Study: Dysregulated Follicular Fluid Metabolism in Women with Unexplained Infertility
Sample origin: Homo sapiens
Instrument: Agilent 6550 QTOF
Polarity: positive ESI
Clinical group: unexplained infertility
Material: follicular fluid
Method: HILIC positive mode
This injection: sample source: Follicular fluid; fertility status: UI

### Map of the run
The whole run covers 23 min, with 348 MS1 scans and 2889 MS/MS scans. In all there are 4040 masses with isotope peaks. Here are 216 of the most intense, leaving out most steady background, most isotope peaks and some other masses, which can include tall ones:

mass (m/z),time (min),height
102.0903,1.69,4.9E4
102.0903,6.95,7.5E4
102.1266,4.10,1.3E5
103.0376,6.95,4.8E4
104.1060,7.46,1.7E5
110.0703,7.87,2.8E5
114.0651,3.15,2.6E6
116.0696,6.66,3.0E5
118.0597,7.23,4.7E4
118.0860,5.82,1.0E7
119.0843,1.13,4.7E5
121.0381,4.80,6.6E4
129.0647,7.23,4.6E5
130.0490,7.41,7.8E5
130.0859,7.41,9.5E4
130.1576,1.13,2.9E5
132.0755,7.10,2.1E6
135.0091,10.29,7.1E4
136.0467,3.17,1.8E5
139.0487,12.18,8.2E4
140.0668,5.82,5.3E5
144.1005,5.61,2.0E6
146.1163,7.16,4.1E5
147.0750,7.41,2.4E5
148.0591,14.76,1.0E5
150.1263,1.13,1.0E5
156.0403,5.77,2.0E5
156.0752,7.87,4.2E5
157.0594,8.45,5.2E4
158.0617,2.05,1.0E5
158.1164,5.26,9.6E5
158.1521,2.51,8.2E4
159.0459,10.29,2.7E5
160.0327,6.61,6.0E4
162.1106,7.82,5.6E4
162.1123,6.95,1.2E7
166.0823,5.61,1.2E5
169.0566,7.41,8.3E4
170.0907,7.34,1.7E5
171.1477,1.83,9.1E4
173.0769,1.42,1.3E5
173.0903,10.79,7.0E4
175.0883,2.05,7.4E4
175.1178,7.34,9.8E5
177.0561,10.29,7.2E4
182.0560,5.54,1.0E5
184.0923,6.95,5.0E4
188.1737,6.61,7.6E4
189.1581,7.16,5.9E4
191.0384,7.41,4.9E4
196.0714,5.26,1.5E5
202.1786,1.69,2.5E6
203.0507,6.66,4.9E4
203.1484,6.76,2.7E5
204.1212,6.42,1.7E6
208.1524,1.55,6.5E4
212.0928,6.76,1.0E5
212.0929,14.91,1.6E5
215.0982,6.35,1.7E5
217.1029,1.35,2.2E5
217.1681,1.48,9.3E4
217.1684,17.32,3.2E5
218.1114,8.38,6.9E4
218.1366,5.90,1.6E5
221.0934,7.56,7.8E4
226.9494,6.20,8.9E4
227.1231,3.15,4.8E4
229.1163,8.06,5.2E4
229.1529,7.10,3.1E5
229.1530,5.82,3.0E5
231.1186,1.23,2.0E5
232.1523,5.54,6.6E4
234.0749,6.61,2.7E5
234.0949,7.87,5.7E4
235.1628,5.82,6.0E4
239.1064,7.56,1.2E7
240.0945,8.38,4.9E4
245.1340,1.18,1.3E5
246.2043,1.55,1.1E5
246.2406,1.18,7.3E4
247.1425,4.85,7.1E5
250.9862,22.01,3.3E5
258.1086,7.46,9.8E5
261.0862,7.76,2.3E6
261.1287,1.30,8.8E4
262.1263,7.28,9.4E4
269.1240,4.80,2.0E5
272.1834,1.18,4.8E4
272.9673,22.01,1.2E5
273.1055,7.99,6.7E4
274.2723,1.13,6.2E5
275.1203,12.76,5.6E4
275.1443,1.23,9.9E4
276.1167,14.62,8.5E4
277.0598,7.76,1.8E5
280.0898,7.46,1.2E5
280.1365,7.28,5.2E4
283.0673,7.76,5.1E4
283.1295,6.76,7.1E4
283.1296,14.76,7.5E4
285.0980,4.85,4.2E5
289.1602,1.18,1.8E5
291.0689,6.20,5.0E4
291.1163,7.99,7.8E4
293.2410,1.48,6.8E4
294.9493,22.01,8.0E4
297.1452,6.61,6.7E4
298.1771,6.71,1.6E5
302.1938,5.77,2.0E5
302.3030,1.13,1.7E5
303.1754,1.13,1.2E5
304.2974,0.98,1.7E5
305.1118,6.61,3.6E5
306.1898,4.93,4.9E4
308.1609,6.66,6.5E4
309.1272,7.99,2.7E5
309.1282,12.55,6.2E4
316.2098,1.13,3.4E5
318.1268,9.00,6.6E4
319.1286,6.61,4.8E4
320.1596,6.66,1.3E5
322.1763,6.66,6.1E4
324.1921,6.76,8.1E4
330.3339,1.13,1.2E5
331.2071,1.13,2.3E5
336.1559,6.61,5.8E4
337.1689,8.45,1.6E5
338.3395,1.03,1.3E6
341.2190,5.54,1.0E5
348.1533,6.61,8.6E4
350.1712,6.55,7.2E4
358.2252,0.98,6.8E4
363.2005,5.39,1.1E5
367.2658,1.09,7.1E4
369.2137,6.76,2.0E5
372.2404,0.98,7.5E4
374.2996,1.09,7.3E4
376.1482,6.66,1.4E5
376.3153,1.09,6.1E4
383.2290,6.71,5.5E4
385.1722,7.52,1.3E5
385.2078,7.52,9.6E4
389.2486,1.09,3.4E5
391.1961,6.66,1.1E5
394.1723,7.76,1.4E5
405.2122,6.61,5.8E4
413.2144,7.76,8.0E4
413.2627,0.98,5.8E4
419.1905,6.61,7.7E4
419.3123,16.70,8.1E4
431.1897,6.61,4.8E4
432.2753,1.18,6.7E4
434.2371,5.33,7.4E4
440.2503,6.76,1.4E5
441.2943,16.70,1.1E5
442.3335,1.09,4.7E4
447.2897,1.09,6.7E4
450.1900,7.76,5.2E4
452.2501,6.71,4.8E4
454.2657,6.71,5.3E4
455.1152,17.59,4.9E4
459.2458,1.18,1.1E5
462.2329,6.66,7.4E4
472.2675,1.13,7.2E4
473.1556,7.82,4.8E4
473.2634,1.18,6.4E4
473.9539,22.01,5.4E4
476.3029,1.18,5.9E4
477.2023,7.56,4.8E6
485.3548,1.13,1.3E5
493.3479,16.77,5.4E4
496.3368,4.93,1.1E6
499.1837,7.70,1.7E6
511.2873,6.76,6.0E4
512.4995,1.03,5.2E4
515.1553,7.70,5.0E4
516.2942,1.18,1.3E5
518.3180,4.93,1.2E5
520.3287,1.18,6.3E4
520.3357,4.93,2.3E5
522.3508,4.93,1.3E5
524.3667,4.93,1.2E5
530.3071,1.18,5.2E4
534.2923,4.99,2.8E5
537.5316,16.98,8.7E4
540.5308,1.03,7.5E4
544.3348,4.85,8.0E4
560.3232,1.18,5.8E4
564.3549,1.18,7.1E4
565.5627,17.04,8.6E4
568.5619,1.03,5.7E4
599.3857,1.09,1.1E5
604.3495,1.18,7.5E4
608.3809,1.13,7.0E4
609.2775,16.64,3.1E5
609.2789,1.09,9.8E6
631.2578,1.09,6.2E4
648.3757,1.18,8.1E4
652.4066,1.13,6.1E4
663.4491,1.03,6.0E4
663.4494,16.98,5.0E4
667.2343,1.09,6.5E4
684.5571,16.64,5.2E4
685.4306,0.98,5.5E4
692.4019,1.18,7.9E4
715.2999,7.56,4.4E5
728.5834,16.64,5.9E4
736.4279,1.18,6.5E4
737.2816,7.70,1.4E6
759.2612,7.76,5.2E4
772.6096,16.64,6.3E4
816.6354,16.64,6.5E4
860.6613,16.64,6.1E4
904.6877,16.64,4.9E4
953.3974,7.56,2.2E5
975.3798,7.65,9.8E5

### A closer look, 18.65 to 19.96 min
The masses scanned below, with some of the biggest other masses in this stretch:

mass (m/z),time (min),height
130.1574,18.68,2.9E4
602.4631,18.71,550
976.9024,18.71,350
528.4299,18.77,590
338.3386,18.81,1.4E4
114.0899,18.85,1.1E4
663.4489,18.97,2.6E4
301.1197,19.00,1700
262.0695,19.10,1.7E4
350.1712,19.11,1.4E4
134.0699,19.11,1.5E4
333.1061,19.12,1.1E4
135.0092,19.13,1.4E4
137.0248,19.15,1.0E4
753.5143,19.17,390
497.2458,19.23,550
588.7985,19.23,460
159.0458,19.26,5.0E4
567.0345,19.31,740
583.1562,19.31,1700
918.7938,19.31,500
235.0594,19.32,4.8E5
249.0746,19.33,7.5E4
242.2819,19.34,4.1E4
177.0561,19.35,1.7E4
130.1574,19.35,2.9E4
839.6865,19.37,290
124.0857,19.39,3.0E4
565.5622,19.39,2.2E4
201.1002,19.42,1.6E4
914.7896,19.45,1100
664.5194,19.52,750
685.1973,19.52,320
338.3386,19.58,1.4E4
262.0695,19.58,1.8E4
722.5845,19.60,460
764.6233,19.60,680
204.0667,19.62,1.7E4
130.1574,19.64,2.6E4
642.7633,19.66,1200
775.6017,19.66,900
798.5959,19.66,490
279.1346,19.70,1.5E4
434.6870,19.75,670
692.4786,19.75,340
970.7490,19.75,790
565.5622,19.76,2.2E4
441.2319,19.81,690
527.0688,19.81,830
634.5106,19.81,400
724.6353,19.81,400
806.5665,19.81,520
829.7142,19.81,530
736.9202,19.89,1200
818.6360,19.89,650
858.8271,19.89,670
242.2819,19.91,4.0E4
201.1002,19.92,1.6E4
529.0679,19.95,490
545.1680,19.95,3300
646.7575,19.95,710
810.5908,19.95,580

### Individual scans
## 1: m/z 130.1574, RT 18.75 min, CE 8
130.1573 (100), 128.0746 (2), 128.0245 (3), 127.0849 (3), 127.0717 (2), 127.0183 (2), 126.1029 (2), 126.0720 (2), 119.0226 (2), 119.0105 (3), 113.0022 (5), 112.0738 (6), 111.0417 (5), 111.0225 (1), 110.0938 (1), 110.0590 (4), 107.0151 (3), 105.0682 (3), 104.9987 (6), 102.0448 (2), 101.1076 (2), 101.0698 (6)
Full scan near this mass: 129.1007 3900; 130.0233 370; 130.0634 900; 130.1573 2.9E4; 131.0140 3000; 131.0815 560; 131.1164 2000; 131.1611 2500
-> Not annotated.

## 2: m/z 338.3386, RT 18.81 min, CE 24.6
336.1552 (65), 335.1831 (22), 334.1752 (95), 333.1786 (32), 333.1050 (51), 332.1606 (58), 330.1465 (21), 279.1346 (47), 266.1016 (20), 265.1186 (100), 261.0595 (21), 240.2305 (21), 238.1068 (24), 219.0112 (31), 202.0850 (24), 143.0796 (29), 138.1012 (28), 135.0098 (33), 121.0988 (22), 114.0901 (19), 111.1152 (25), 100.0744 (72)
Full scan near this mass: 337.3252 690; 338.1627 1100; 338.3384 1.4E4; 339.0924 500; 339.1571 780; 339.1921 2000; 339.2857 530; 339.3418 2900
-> Tentative composition C22H44NO+. A better scan would help confirm this. Some main peaks are unassigned, so the spectrum may be mixed.

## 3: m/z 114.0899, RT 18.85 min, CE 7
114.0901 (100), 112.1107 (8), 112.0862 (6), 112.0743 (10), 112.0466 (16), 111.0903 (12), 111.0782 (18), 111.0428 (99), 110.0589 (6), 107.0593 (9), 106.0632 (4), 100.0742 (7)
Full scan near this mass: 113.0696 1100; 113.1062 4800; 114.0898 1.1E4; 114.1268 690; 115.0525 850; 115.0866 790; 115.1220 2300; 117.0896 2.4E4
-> Tentative composition C6H12NO+. May be an in-source fragment.

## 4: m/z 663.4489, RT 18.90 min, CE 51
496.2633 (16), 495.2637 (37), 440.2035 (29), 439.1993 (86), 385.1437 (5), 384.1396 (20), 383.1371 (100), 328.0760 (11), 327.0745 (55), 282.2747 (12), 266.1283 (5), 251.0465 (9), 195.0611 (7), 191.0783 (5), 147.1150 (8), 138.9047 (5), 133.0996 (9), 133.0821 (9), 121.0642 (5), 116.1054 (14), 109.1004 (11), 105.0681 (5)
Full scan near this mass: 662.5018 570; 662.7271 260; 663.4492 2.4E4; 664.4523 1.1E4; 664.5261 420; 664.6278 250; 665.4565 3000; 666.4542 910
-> Likely Tris(2,4-di-tert-butylphenyl)phosphate, CC(C)(C)c1ccc(OP(=O)(Oc2ccc(C(C)(C)C)cc2C(C)(C)C)Oc2ccc(C(C)(C)C)cc2C(C)(C)C)c(C(C)(C)C)c1 or a close isomer (C42H63O4P, [M+H]+). Confidence 0.70.
Assigned peaks:
- 105.0681: C8H9+
- 109.1004: C8H13+
- 121.0642: C8H9O+
- 133.0996: C10H13+
- 147.1150: C11H15+
- 327.0745: C18H16O4P+
- 383.1371: C22H24O4P+
- 439.1993: C26H32O4P+
- 495.2637: C30H40O4P+
Chance of each structure for C42H63O4P [M+H]+:
- 39% Tris(2,4-di-tert-butylphenyl)phosphate, CC(C)(C)c1ccc(OP(=O)(Oc2ccc(C(C)(C)C)cc2C(C)(C)C)Oc2ccc(C(C)(C)C)cc2C(C)(C)C)c(C(C)(C)C)c1
- 61% other

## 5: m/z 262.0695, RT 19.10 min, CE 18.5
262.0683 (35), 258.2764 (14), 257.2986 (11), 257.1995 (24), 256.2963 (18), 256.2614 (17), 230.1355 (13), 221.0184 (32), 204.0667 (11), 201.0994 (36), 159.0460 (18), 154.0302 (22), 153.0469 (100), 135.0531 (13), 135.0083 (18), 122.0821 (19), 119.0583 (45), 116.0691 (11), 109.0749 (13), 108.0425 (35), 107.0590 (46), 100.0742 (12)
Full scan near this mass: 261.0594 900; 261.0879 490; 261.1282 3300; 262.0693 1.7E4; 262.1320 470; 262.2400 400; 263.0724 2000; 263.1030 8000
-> By mass alone: 109.0749 C6H9N2+, 107.0590 C6H7N2+.

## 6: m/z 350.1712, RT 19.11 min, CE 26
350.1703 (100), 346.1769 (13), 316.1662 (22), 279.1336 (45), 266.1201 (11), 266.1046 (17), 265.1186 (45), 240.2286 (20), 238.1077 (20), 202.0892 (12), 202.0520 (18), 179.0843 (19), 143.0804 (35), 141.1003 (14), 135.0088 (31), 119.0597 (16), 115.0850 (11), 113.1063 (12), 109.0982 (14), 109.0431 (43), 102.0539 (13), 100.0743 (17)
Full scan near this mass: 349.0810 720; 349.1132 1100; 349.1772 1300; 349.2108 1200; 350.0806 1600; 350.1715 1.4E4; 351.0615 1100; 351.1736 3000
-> By mass alone: 143.0804 C6H11N2O2+, 119.0597 C7H7N2+, 115.0850 C5H11N2O+, 113.1063 C6H13N2+, 102.0539 C4H8NO2+. Formula candidates: C14H28N3O5S+ 0.10.

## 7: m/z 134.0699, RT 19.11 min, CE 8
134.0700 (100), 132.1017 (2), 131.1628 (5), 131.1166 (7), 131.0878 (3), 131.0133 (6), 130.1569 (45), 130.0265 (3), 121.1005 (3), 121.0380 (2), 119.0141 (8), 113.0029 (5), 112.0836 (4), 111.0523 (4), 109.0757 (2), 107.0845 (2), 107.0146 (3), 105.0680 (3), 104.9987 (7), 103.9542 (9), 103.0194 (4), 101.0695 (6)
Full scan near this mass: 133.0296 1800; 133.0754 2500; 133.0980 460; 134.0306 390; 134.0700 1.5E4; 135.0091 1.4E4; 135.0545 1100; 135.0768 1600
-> Unknown.

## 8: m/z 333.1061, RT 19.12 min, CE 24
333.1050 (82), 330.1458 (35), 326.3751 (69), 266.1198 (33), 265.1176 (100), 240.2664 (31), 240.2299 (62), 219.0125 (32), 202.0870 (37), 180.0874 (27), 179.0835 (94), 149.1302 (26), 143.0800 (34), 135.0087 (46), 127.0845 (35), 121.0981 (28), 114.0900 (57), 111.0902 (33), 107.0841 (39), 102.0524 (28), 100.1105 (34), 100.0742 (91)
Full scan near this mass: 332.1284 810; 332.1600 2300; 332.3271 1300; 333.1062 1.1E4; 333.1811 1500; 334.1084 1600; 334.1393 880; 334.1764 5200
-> By mass alone: 143.0800 C6H11N2O2+, 111.0902 C6H11N2+, 107.0841 C8H11+, 100.1105 C6H14N+.

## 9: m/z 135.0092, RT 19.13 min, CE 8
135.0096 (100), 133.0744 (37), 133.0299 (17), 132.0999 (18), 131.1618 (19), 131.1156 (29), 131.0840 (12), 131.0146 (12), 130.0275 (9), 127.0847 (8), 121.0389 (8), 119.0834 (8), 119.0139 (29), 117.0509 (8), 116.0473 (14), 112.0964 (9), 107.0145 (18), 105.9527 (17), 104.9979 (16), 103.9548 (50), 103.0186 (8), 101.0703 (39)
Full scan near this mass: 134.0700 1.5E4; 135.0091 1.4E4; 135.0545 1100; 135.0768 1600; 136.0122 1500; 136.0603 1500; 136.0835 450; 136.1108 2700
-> Precursor loses CO to 107.0145, CH2O to 104.9979.

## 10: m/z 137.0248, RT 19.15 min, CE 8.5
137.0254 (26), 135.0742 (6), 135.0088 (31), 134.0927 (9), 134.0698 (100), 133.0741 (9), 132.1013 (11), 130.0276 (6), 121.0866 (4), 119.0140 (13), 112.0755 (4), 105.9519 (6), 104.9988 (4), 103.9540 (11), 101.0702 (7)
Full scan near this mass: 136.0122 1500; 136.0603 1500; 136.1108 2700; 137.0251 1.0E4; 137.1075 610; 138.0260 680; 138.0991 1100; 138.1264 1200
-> Precursor loses H2O to 119.0140.

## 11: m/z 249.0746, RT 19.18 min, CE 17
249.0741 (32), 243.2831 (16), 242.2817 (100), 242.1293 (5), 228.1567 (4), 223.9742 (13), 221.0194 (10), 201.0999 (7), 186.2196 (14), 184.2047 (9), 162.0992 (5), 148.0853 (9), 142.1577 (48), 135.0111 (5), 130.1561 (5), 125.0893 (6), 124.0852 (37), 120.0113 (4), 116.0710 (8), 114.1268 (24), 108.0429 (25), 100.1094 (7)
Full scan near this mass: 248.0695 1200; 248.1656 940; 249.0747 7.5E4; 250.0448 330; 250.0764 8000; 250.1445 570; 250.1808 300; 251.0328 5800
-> By mass alone: 124.0852 C6H10N3+.

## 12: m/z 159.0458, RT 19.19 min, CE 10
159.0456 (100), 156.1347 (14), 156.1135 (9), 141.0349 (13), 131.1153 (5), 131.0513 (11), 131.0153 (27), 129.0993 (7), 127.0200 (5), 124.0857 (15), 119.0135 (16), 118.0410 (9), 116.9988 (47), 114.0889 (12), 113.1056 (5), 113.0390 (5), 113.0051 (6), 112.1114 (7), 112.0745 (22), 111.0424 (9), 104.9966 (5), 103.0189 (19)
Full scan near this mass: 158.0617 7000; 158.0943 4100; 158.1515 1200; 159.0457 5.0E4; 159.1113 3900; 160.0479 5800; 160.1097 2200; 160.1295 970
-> Precursor loses H2O to 141.0349, CO to 131.0513, C2H4 to 131.0153, C3H6 to 116.9988.

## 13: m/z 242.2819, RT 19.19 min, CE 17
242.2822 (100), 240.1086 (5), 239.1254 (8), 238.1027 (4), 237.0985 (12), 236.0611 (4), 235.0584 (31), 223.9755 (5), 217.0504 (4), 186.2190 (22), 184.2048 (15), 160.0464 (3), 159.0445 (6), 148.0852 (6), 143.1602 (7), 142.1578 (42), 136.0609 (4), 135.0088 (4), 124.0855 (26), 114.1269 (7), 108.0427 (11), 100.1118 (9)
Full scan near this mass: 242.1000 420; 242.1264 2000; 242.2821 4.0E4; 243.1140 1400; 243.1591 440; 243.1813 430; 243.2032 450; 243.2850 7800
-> Tentative composition C16H36N+.

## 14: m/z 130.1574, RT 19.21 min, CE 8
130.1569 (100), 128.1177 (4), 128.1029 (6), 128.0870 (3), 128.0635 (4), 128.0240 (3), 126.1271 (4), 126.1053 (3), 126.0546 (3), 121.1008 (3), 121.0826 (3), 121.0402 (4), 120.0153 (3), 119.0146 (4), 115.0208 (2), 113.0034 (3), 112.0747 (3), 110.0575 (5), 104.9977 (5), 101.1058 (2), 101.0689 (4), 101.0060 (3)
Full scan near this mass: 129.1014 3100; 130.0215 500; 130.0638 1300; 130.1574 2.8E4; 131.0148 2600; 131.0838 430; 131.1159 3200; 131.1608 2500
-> Not annotated.

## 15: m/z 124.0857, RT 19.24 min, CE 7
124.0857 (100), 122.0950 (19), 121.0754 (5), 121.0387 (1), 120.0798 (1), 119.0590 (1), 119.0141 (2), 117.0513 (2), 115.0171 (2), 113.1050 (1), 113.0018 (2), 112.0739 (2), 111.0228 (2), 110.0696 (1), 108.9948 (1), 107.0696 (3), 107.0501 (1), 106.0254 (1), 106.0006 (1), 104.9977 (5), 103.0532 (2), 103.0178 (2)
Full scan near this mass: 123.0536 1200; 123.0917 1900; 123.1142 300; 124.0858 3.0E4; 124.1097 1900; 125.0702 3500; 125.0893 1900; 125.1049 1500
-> By mass alone: 110.0696 C5H8N3+.

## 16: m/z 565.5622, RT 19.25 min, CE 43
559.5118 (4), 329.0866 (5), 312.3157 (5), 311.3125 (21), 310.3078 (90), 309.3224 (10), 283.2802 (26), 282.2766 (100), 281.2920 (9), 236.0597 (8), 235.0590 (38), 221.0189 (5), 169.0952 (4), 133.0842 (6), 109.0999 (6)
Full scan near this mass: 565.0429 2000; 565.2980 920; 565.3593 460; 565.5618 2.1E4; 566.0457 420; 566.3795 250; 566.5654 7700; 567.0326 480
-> Tentatively N-[2-(hexadecanoylamino)ethyl]octadecanamide, CCCCCCCCCCCCCCCCCC(=O)NCCNC(=O)CCCCCCCCCCCCCCC or a related isomer (C36H72N2O2, [M+H]+). Confidence 0.65. Likely class: Fatty Acyls.
Assigned peaks:
- 109.0999: C8H13+
- 281.2920: C18H37N2+
- 282.2766: C18H36NO+
- 309.3224: C20H41N2+
- 310.3078: C20H40NO+

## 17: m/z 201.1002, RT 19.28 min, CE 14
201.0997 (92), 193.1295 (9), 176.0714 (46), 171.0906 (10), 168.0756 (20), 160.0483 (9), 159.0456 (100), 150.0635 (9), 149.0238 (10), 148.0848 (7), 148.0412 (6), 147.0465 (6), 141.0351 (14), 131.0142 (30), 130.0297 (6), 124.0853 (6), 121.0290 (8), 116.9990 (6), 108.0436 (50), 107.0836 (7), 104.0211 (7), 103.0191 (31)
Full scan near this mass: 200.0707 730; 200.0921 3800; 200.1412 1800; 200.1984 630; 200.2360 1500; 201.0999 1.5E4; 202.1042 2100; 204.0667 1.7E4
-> Tentative composition C12H13N2O+. This spectrum alone may not be enough to confirm it.

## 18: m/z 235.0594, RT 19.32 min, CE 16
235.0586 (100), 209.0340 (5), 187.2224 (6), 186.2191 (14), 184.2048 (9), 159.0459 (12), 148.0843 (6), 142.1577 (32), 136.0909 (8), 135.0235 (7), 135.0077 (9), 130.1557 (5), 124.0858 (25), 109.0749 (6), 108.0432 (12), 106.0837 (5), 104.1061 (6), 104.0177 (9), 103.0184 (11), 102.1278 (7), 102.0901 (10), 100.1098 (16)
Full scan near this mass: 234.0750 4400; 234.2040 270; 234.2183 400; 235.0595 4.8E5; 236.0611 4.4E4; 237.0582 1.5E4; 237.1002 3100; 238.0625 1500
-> Precursor loses C5H8O4 to 103.0184.

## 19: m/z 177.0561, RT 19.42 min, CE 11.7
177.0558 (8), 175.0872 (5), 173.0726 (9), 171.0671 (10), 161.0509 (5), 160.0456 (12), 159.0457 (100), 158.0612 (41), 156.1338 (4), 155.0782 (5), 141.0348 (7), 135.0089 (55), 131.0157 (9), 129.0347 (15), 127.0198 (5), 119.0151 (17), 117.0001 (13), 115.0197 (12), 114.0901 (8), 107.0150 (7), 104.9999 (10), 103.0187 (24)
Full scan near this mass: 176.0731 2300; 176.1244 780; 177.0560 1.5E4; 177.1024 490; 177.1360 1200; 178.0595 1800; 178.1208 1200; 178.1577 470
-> Likely aluminium adduct ion: AlC5H12NO4+. A better scan would help confirm this. Confidence 0.71.

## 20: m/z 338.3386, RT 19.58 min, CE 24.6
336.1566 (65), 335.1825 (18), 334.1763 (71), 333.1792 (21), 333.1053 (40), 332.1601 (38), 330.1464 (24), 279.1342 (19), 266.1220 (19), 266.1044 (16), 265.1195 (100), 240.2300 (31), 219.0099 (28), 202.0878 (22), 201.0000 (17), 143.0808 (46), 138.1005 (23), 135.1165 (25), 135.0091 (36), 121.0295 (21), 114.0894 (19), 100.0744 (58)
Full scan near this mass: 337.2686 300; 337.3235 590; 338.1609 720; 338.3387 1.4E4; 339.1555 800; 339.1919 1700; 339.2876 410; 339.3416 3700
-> Tentative composition C22H44NO+. A better scan would help confirm this. Some main peaks are unassigned, so the spectrum may be mixed.

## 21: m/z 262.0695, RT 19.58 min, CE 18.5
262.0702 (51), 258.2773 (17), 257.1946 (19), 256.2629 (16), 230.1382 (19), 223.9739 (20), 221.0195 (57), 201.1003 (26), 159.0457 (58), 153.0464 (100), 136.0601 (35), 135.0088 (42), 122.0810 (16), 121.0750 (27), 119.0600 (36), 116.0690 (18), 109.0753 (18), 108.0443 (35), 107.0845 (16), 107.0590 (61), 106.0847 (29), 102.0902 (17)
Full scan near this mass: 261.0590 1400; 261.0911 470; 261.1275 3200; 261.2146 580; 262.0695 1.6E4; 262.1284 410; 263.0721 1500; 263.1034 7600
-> By mass alone: 122.0810 C4H12NO3+, 109.0753 C6H9N2+, 108.0443 C6H6NO+, 107.0845 C8H11+, 107.0590 C6H7N2+, 106.0847 C4H12NO2+.

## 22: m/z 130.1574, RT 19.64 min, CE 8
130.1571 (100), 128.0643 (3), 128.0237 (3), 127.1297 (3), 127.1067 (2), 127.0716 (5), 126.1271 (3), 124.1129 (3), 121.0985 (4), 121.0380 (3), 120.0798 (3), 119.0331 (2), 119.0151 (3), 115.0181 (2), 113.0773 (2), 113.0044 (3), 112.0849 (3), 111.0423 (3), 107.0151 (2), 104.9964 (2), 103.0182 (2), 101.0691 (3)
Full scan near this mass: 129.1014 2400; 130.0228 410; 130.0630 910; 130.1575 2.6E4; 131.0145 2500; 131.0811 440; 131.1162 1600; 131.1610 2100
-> No annotation.

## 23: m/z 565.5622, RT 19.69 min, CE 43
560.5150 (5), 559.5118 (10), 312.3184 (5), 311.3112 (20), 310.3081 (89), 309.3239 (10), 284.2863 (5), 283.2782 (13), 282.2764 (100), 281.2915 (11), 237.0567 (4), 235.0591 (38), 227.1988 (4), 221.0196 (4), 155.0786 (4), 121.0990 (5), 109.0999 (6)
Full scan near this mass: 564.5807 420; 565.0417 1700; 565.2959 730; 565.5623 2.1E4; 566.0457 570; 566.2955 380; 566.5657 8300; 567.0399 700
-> Tentatively N-[2-(hexadecanoylamino)ethyl]octadecanamide, CCCCCCCCCCCCCCCCCC(=O)NCCNC(=O)CCCCCCCCCCCCCCC or a related isomer (C36H72N2O2, [M+H]+). Confidence 0.65. Likely class: Fatty Acyls.
Assigned peaks:
- 109.0999: C8H13+
- 227.1988: C14H27O2+
- 281.2915: C18H37N2+
- 282.2764: C18H36NO+
- 309.3239: C20H41N2+
- 310.3081: C20H40NO+

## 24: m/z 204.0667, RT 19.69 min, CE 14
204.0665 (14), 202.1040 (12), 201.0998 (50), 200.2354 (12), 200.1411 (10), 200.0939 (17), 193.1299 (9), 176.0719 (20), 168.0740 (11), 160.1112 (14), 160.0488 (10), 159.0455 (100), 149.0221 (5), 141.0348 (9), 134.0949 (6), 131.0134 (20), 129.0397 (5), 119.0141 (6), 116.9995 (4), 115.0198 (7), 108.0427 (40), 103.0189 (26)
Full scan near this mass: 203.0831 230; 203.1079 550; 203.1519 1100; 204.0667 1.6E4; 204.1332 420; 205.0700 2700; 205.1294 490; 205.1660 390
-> Precursor loses CO to 176.0719, CH3NO to 159.0455.

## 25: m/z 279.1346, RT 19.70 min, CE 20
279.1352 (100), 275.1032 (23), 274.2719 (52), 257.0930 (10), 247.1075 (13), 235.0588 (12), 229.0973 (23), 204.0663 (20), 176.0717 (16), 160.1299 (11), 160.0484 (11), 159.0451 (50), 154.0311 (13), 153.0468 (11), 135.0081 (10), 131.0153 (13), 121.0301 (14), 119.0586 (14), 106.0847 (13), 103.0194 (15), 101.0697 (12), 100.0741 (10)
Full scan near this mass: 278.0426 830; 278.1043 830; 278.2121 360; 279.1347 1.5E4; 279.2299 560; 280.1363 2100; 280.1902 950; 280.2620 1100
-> Precursor loses CH4O to 247.1075. By mass alone: 119.0586 C7H7N2+, 106.0847 C4H12NO2+, 101.0697 C4H9N2O+.

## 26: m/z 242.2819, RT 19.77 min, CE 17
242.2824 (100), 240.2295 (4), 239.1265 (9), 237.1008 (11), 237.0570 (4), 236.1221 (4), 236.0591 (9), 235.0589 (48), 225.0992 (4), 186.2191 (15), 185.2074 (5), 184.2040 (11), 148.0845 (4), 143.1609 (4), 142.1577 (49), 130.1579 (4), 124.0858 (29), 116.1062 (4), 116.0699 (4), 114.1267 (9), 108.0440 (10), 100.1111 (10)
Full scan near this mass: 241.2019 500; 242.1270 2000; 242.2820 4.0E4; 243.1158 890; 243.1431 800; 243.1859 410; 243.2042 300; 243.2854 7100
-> Tentative composition C16H36N+.

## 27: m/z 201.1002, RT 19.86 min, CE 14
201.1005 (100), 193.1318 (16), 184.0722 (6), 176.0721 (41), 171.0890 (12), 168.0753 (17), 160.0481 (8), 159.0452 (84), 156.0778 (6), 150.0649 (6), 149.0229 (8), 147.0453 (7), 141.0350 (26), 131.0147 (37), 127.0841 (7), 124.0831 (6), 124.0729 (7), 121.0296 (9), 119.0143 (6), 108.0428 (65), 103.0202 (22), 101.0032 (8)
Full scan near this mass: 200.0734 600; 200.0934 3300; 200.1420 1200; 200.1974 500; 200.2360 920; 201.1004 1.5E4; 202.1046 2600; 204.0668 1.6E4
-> Tentative composition C12H13N2O+. This spectrum alone may not be enough to confirm it. Some main peaks are unassigned, so the spectrum may be mixed.

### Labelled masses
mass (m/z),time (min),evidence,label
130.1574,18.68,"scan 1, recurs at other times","not assigned (perhaps background, or a peak's tail)"
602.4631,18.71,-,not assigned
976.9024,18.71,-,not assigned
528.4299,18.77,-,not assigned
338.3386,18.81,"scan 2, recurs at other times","tentatively C22H44NO+ (the spectrum may be mixed) (perhaps background, or a peak's tail)"
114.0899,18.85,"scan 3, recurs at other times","tentatively C6H12NO+ (perhaps background, or a peak's tail)"
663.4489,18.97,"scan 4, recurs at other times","likely Tris(2,4-di-tert-butylphenyl)phosphate or an isomer, C42H63O4P [M+H]+, usually a lab contaminant (perhaps background, or a peak's tail)"
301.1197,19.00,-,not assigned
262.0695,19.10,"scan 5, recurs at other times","not assigned (perhaps background, or a peak's tail)"
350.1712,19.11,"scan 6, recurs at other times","not assigned (perhaps background, or a peak's tail)"
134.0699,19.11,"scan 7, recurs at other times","not assigned (perhaps background, or a peak's tail)"
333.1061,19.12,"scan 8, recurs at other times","not assigned (perhaps background, or a peak's tail)"
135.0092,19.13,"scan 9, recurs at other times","not assigned (perhaps background, or a peak's tail)"
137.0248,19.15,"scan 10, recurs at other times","not assigned (perhaps background, or a peak's tail)"
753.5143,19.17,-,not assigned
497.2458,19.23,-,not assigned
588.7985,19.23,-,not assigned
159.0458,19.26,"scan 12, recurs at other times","not assigned (perhaps background, or a peak's tail)"
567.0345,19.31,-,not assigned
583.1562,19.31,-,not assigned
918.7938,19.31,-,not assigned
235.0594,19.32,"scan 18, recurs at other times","not assigned (perhaps background, or a peak's tail)"
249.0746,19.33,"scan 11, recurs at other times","not assigned (perhaps background, or a peak's tail)"
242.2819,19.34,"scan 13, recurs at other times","tentatively C16H36N+ (perhaps background, or a peak's tail)"
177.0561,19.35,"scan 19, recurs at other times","probably an aluminium adduct ion (perhaps background, or a peak's tail)"
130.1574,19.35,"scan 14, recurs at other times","not assigned (perhaps background, or a peak's tail)"
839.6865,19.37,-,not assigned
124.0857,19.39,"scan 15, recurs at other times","not assigned (perhaps background, or a peak's tail)"
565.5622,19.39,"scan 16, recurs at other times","tentatively N-[2-(hexadecanoylamino)ethyl]octadecanamide or an isomer, C36H72N2O2 [M+H]+, usually a lab contaminant (perhaps background, or a peak's tail)"
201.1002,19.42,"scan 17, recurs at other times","tentatively C12H13N2O+ (perhaps background, or a peak's tail)"
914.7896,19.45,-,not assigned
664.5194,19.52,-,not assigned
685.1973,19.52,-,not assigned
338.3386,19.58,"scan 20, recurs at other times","tentatively C22H44NO+ (the spectrum may be mixed) (perhaps background, or a peak's tail)"
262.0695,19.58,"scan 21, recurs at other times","not assigned (perhaps background, or a peak's tail)"
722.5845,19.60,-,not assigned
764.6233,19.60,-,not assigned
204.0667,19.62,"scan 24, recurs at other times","not assigned (perhaps background, or a peak's tail)"
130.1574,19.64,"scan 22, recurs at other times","not assigned (perhaps background, or a peak's tail)"
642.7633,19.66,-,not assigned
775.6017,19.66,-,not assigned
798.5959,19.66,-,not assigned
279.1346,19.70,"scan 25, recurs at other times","not assigned (perhaps background, or a peak's tail)"
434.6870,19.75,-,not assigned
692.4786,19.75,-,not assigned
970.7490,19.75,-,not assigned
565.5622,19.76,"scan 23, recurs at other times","tentatively N-[2-(hexadecanoylamino)ethyl]octadecanamide or an isomer, C36H72N2O2 [M+H]+, usually a lab contaminant (perhaps background, or a peak's tail)"
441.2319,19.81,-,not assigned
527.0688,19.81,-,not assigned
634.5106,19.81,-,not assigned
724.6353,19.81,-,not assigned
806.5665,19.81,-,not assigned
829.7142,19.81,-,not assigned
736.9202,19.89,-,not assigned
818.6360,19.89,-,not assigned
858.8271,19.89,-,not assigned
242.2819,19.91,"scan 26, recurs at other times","tentatively C16H36N+ (perhaps background, or a peak's tail)"
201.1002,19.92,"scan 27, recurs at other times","tentatively C12H13N2O+ (the spectrum may be mixed) (perhaps background, or a peak's tail)"
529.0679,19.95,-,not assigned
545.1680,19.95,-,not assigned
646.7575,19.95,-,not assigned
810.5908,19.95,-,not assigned